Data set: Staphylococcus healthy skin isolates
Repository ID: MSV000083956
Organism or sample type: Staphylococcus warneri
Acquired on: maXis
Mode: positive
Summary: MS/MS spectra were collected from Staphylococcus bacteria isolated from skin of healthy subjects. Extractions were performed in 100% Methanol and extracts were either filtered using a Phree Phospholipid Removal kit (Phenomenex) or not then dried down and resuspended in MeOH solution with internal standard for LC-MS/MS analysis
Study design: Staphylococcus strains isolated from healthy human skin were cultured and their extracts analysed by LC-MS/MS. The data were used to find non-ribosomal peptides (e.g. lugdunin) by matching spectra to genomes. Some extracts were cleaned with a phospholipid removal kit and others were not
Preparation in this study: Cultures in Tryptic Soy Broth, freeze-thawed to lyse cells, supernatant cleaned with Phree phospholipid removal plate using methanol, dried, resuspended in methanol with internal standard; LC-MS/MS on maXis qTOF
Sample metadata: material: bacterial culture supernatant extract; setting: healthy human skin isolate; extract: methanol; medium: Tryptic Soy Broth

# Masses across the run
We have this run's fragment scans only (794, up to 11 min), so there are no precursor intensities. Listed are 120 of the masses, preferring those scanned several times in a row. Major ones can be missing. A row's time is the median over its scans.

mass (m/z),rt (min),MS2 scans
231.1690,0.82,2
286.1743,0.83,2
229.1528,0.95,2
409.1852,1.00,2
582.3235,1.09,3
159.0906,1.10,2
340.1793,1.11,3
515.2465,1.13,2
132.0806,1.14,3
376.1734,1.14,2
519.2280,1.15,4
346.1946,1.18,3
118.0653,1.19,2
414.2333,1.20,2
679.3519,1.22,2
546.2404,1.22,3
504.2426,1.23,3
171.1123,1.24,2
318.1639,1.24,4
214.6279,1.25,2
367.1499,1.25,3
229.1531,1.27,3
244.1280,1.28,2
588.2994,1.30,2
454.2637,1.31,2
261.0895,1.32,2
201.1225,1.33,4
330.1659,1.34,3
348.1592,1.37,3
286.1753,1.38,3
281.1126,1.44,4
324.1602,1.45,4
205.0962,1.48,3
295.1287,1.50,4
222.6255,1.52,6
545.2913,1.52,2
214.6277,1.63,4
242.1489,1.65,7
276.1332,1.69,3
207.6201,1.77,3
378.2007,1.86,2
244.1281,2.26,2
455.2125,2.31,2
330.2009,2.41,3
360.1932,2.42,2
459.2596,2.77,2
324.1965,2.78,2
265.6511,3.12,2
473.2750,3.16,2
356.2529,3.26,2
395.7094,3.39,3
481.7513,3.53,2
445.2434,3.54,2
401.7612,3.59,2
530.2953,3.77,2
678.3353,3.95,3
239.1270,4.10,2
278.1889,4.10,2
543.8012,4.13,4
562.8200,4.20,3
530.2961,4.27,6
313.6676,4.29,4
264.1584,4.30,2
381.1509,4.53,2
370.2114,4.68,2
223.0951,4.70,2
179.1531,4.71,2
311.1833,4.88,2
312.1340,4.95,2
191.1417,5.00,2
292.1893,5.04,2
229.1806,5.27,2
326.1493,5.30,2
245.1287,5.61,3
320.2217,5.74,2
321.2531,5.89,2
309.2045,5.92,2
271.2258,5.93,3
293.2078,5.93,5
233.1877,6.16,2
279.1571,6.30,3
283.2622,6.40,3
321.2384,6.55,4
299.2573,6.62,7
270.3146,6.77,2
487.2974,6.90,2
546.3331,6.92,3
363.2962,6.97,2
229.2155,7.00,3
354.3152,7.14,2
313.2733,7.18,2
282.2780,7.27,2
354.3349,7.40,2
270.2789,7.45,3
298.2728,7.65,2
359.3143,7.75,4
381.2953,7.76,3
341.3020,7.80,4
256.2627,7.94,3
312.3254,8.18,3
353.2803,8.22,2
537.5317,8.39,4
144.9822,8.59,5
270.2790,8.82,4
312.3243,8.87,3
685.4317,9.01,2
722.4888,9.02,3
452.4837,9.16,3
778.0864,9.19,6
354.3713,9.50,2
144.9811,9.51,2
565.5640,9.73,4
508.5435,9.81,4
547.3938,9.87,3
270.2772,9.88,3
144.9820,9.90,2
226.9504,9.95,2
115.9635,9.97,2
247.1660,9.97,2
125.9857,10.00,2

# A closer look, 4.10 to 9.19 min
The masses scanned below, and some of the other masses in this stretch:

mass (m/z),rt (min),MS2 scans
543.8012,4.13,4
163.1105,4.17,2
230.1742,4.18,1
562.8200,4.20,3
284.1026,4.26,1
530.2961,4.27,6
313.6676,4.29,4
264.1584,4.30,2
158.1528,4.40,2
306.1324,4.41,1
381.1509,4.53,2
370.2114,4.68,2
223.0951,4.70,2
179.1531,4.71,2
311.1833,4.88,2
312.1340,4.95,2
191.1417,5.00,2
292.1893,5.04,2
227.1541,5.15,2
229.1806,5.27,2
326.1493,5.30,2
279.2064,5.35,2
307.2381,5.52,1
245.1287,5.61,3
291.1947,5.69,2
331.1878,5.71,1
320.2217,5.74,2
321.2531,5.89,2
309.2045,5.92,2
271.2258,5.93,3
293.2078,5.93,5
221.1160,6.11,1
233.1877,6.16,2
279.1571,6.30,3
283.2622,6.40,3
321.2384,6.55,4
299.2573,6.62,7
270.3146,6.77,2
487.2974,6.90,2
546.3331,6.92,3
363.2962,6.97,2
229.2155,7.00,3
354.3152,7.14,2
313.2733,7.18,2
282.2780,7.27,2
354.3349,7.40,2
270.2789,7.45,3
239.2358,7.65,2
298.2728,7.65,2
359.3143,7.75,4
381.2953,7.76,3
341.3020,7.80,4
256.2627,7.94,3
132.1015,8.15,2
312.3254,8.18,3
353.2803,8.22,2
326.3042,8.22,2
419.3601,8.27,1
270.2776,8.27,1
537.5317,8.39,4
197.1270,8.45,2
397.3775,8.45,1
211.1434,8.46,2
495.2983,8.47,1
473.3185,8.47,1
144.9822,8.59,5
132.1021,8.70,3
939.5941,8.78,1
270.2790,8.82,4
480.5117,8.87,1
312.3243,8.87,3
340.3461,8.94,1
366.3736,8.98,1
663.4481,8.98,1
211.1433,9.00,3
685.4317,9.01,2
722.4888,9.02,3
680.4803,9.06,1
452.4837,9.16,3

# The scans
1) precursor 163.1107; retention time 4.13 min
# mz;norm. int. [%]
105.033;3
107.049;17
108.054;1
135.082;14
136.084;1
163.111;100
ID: The ion is C11H15O+. Confidence 1.00.
Peaks: 163.111 precursor | 135.082 C9H11O+ | 107.049 C7H7O+ | 105.033 C7H5O+
Structure candidates for C11H16O2 [M+H-H2O]+, most likely first: 1-(4-ethoxyphenyl)propan-1-ol, CCOc1ccc(C(O)CC)cc1 (18%) | not listed (82%)

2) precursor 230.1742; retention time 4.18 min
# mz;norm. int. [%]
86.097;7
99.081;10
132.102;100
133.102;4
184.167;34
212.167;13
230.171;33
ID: C12H24NO3+; most likely C12H23NO3 as [M+H]+. No structure assigned. Confidence 0.96.
Peaks: 212.167 C12H22NO2+ | 133.102 C10H13+ | 132.102 C6H14NO2+ | 99.081 C6H11O+ | 86.097 C5H12N+

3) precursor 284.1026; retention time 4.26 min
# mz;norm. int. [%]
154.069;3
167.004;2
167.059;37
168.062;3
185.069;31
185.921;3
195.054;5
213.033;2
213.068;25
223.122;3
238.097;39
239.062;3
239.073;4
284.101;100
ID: C15H14N3O3+; most likely C15H13N3O3 as [M+H]+. No structure assigned. Confidence 0.96.
Peaks: 284.101 precursor | 238.097 C14H12N3O+ | 213.068 C12H9N2O2+ | 195.054 C12H7N2O+ | 185.069 C11H9N2O+ | 167.059 C11H7N2+
Structure candidates for C15H13N3O3 [M+H]+, most likely first: 2-(9H-pyrido[3,4-b]indole-3-carbonylamino)propanoic acid, CC(NC(=O)c1cc2c(cn1)[nH]c1ccccc12)C(=O)O (29%) | CC(NC(=O)c1nccc2c1[nH]c1ccccc12)C(=O)O (in silico) (15%) | not listed (56%)

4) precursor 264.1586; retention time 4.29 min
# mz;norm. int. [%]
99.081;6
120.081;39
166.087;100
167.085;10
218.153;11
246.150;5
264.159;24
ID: Phe-C6:0, C15H21NO3, [M+H]+, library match (level 2). SMILES CCCCCC(=O)NC(Cc1ccccc1)C(=O)O.
Peaks: 264.159 precursor | 218.153 C14H20NO+ | 167.085 C13H11+ | 166.087 C9H12NO2+ (*NC(Cc1ccccc1)C(=O)O) | 120.081 C8H10N+ phenylalanine immonium | 99.081 C6H11O+ (*C(=O)CCCCC)

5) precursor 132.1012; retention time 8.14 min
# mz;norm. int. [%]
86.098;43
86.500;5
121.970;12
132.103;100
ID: C6H14NO2+; most likely C6H13NO2 as [M+H]+. No structure assigned. A better scan would help confirm this. Confidence 0.85.
Peaks: 132.103 precursor | 86.098 C5H12N+
Structure candidates for C6H13NO2 [M+H]+, most likely first: Isoleucine, CCC(C)C(N)C(=O)O (27%) | Leucine, CC(C)CC(N)C(=O)O (4%) | not listed (69%)

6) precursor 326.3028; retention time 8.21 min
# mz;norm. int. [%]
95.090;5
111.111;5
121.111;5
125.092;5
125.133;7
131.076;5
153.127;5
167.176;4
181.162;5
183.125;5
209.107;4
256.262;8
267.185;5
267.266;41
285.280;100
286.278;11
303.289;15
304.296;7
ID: Best ion formula, uncertain: C20H40NO2+. Confidence 0.86.
Peaks: 285.280 C18H37O2+ | 267.266 C18H35O+ | 256.262 C16H34NO+ | 153.127 C10H17O+ | 125.133 C9H17+

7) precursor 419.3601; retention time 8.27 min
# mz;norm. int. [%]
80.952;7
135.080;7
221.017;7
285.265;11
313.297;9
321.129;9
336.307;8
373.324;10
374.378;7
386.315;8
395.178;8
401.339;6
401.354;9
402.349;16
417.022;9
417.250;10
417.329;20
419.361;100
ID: Best ion formula, uncertain: C24H48N2NaO2+. Another ion of the same compound would help confirm this.

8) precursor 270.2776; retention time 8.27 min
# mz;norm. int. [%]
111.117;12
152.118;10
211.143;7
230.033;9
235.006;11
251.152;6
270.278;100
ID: Best ion formula, uncertain: C17H36NO+. A better scan would help confirm this.

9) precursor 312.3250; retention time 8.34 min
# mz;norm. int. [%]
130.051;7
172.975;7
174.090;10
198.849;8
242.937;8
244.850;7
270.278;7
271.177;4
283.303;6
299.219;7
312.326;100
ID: Best ion formula, uncertain: C20H42NO+. A better scan would help confirm this.

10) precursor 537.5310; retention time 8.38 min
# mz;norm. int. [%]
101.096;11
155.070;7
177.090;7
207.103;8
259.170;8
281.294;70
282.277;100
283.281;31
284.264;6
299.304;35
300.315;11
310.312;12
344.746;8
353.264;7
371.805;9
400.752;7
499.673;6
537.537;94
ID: Tentatively N-[2-(hexadecanoylamino)ethyl]hexadecanamide, CCCCCCCCCCCCCCCC(=O)NCCNC(=O)CCCCCCCCCCCCCCC or a related isomer (C34H68N2O2, [M+H]+). Confidence 0.61.
Peaks: 537.537 precursor | 310.312 C20H40NO+ | 299.304 C18H39N2O+ | 282.277 C18H36NO+ | 281.294 C18H37N2+ | 101.096 C6H13O+

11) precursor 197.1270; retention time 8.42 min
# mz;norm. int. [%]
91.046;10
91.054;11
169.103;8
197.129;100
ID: Best ion formula, uncertain: C10H17N2O2+.

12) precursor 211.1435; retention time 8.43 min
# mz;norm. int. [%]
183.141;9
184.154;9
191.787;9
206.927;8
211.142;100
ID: Best ion formula, uncertain: C11H19N2O2+.

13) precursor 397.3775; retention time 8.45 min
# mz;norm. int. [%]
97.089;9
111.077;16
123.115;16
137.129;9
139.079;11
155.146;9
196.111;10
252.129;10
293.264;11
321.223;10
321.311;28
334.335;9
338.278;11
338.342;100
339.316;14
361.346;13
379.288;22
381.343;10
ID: Best ion formula, uncertain: C24H49N2O2+. A better scan would help confirm this. Confidence 0.74.
Peaks: 381.343 C23H45N2O2+ | 338.342 C22H44NO+ | 321.311 C22H41O+ | 123.115 C9H15+
Structure candidates for C24H48N2O2 [M+H]+, most likely first: N-(20-acetamidoicosyl)acetamide, CC(=O)NCCCCCCCCCCCCCCCCCCCCNC(C)=O (8%) | CCCCCCCCCCCCCCCCCC(=O)NCCCCNC(C)=O (in silico) (6%) | not listed (86%)

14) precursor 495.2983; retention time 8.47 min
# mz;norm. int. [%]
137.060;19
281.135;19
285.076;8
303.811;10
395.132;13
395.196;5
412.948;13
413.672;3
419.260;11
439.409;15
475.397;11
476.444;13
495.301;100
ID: The ion is C29H45NaO3P+. Another ion of the same compound would help confirm this.

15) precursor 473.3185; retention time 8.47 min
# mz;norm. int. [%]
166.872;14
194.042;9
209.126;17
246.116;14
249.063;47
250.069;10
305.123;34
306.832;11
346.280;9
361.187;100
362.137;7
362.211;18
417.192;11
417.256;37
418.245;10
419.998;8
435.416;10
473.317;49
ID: Best ion formula, uncertain: C29H46O3P+. A better scan would help confirm this. Some main peaks are unassigned, so the spectrum may be mixed.

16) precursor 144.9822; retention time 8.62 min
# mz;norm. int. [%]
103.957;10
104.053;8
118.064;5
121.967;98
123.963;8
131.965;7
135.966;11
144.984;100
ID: The ion is C5H2N2NaS+. A better scan would help confirm this. Some main peaks are unassigned, so the spectrum may be mixed.

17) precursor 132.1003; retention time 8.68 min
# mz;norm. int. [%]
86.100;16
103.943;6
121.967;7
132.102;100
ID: Best ion formula, uncertain: C6H14NO2+.

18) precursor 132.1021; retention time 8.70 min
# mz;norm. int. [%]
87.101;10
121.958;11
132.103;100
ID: Best ion formula, uncertain: C6H14NO2+. A better scan would help confirm this.

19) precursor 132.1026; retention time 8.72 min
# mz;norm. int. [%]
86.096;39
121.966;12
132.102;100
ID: C6H14NO2+; most likely C6H13NO2 as [M+H]+. No structure assigned. A better scan would help confirm this. Confidence 0.87.
Peaks: 132.102 precursor | 86.096 C5H12N+
Structure candidates for C6H13NO2 [M+H]+, most likely first: Isoleucine, CCC(C)C(N)C(=O)O (24%) | Leucine, CC(C)CC(N)C(=O)O (4%) | not listed (72%)

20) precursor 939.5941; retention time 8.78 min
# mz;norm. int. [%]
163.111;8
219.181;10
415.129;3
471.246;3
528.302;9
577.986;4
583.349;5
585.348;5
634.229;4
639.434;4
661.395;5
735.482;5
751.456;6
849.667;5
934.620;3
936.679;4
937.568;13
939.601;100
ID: Best ion formula, uncertain: C56H84NaO10+. Another ion of the same compound would help confirm this. Confidence 0.81.
Peaks: 939.601 precursor | 751.456 C46H64NaO7+ | 471.246 C29H36NaO4+

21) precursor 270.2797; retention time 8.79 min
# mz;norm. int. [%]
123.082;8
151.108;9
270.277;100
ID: Best ion formula, uncertain: C17H36NO+. A better scan would help confirm this.

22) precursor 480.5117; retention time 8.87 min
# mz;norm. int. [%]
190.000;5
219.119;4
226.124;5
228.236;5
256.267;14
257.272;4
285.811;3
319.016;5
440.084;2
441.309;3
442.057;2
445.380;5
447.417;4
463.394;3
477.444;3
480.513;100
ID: Best ion formula, uncertain: C32H66NO+. A better scan would help confirm this.

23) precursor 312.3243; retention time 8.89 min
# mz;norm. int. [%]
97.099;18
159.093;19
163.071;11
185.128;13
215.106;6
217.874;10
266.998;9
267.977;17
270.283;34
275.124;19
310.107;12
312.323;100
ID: Best ion formula, uncertain: C20H42NO+. A better scan would help confirm this.

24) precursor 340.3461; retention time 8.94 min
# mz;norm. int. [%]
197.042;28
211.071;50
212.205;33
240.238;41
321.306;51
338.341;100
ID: Best ion formula, uncertain: C22H44NO+. The selected precursor is its M+2 isotope peak.

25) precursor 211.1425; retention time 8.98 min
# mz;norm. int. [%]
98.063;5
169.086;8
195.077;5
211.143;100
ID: The ion is C11H19N2O2+. A better scan would help confirm this.

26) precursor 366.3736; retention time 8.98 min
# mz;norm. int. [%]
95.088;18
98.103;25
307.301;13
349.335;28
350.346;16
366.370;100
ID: Best ion formula, uncertain: C24H48NO+. A better scan would help confirm this.

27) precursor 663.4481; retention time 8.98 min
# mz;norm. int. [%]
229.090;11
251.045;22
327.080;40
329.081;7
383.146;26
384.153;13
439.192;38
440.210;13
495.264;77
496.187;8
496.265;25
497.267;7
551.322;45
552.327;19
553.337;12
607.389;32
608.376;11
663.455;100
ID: C42H64O4P+; most likely C42H63O4P as [M+H]+. No structure assigned. Confidence 0.89.
Peaks: 663.455 precursor | 607.389 C38H56O4P+ | 553.337 C34H50O4P+ | 551.322 C34H48O4P+ | 495.264 C30H40O4P+ | 251.045 C12H12O4P+
Structure candidates for C42H63O4P [M+H]+, most likely first: Tris(2,4-di-tert-butylphenyl)phosphate, CC(C)(C)c1ccc(OP(=O)(Oc2ccc(C(C)(C)C)cc2C(C)(C)C)Oc2ccc(C(C)(C)C)cc2C(C)(C)C)c(C(C)(C)C)c1 (43%) | not listed (57%)

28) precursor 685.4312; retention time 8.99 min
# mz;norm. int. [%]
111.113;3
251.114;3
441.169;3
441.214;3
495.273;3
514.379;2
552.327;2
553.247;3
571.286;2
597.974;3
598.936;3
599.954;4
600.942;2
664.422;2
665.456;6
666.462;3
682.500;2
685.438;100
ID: Comes out with scan 27, and the two masses fit one molecule, C42H63O4P, as [M+H]+ there and [M+Na]+ here. So this ion is probably C42H63NaO4P+.

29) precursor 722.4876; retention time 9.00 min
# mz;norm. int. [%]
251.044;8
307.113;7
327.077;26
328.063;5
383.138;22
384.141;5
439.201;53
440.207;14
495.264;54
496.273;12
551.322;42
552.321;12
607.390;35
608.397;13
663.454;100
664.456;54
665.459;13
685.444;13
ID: Best ion formula, uncertain: C44H69NO5P+. Confidence 0.58.
Peaks: 663.454 C42H64O4P+ | 607.390 C38H56O4P+ | 552.321 C33H47NO4P+ | 551.322 C34H48O4P+ | 495.264 C30H40O4P+ | 439.201 C26H32O4P+ | 307.113 C23H15O+ | 251.044 C12H12O4P+

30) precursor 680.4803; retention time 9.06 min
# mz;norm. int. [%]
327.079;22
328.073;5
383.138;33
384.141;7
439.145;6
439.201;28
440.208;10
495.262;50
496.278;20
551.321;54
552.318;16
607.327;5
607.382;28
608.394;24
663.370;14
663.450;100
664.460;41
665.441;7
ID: [M+NH4]+ of C42H63O4P, probably Tris(2,4-di-tert-butylphenyl)phosphate, CC(C)(C)c1ccc(OP(=O)(Oc2ccc(C(C)(C)C)cc2C(C)(C)C)Oc2ccc(C(C)(C)C)cc2C(C)(C)C)c(C(C)(C)C)c1. Confidence 0.80.
Peaks: 663.450 C42H64O4P+ | 552.318 C33H47NO4P+ | 495.262 C30H40O4P+ | 439.201 C26H32O4P+ | 383.138 C22H24O4P+
Structure candidates for C42H63O4P [M+NH4]+, most likely first: Tris(2,4-di-tert-butylphenyl)phosphate, CC(C)(C)c1ccc(OP(=O)(Oc2ccc(C(C)(C)C)cc2C(C)(C)C)Oc2ccc(C(C)(C)C)cc2C(C)(C)C)c(C(C)(C)C)c1 (80%) | not listed (20%)

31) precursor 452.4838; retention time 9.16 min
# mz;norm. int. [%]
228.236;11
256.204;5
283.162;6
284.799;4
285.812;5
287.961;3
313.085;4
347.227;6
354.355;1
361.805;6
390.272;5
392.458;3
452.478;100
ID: Best ion formula, uncertain: C30H62NO+. A better scan would help confirm this.

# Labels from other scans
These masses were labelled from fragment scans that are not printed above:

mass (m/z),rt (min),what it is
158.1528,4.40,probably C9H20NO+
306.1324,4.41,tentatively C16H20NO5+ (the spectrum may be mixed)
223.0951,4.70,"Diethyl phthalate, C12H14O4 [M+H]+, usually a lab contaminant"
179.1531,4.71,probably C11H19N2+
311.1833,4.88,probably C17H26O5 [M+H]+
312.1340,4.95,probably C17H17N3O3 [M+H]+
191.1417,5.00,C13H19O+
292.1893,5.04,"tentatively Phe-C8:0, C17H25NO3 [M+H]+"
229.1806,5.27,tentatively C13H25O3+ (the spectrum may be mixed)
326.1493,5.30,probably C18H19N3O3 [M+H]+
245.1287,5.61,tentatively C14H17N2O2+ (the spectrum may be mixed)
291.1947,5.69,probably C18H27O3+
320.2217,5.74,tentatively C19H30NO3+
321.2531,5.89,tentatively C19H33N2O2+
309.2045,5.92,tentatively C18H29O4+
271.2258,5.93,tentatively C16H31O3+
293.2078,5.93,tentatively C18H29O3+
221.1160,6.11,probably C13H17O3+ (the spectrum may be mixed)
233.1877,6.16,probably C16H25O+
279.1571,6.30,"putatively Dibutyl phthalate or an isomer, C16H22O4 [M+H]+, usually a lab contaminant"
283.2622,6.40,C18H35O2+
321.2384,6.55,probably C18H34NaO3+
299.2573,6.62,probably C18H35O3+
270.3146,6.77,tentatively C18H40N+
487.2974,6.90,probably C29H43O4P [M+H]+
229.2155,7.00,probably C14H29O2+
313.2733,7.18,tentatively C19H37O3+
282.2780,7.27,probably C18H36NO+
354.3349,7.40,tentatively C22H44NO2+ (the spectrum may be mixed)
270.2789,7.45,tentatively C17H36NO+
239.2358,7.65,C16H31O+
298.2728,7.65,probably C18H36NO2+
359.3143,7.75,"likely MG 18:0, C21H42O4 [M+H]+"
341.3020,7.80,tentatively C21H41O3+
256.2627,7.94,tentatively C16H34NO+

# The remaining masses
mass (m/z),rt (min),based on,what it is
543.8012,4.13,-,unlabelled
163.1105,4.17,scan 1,C11H15O+
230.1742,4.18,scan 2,probably C12H23NO3 [M+H]+
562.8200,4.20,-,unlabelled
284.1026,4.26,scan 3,probably C15H13N3O3 [M+H]+
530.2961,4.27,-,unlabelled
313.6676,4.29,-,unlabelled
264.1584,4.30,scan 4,"putatively Phe-C6:0, C15H21NO3 [M+H]+"
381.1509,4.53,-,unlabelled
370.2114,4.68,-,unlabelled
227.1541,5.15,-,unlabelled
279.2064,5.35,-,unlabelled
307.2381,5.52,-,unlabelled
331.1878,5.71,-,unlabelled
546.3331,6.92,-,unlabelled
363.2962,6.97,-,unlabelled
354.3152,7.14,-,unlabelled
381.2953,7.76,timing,probably [M+Na]+ of the molecule that gives 359.3143 (likely MG 18:0)
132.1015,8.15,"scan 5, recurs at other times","probably C6H13NO2 [M+H]+ (perhaps background, or a peak's tail)"
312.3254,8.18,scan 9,tentatively C20H42NO+
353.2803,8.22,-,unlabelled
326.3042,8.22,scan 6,tentatively C20H40NO2+
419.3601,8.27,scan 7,tentatively C24H48N2NaO2+
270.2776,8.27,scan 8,tentatively C17H36NO+
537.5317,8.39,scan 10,"tentatively N-[2-(hexadecanoylamino)ethyl]hexadecanamide or an isomer, C34H68N2O2 [M+H]+, usually a lab contaminant"
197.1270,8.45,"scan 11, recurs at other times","tentatively C10H17N2O2+ (perhaps background, or a peak's tail)"
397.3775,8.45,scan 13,tentatively C24H49N2O2+
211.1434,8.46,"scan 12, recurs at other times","tentatively C11H19N2O2+ (perhaps background, or a peak's tail)"
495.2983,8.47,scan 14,probably C29H45NaO3P+
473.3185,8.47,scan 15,tentatively C29H46O3P+ (the spectrum may be mixed)
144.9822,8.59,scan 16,probably C5H2N2NaS+ (the spectrum may be mixed)
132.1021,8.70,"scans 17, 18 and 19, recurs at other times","probably C6H13NO2 [M+H]+ (perhaps background, or a peak's tail)"
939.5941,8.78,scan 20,tentatively C56H84NaO10+
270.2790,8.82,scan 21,tentatively C17H36NO+
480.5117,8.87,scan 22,tentatively C32H66NO+
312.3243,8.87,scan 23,tentatively C20H42NO+
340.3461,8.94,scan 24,perhaps an isotope peak of C22H44NO+
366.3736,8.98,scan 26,tentatively C24H48NO+
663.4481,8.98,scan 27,probably C42H63O4P [M+H]+
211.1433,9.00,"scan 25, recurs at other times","probably C11H19N2O2+ (perhaps background, or a peak's tail)"
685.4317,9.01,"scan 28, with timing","probably [M+Na]+ of the molecule that gives 680.4803 (likely Tris(2,4-di-tert-butylphenyl)phosphate), usually a lab contaminant"
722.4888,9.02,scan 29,tentatively C44H69NO5P+
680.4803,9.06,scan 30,"likely Tris(2,4-di-tert-butylphenyl)phosphate, C42H63O4P [M+NH4]+, usually a lab contaminant"
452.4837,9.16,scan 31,tentatively C30H62NO+

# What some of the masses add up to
- At 7.75 min, 2 masses probably come from one molecule, likely MG 18:0 (C21H42O4): 359.3143 [M+H]+ and 381.2953 [M+Na]+.
- At 9.06 min, 2 masses probably come from one molecule, likely Tris(2,4-di-tert-butylphenyl)phosphate (C42H63O4P), usually a lab contaminant: 680.4803 [M+NH4]+ and 685.4317 [M+Na]+.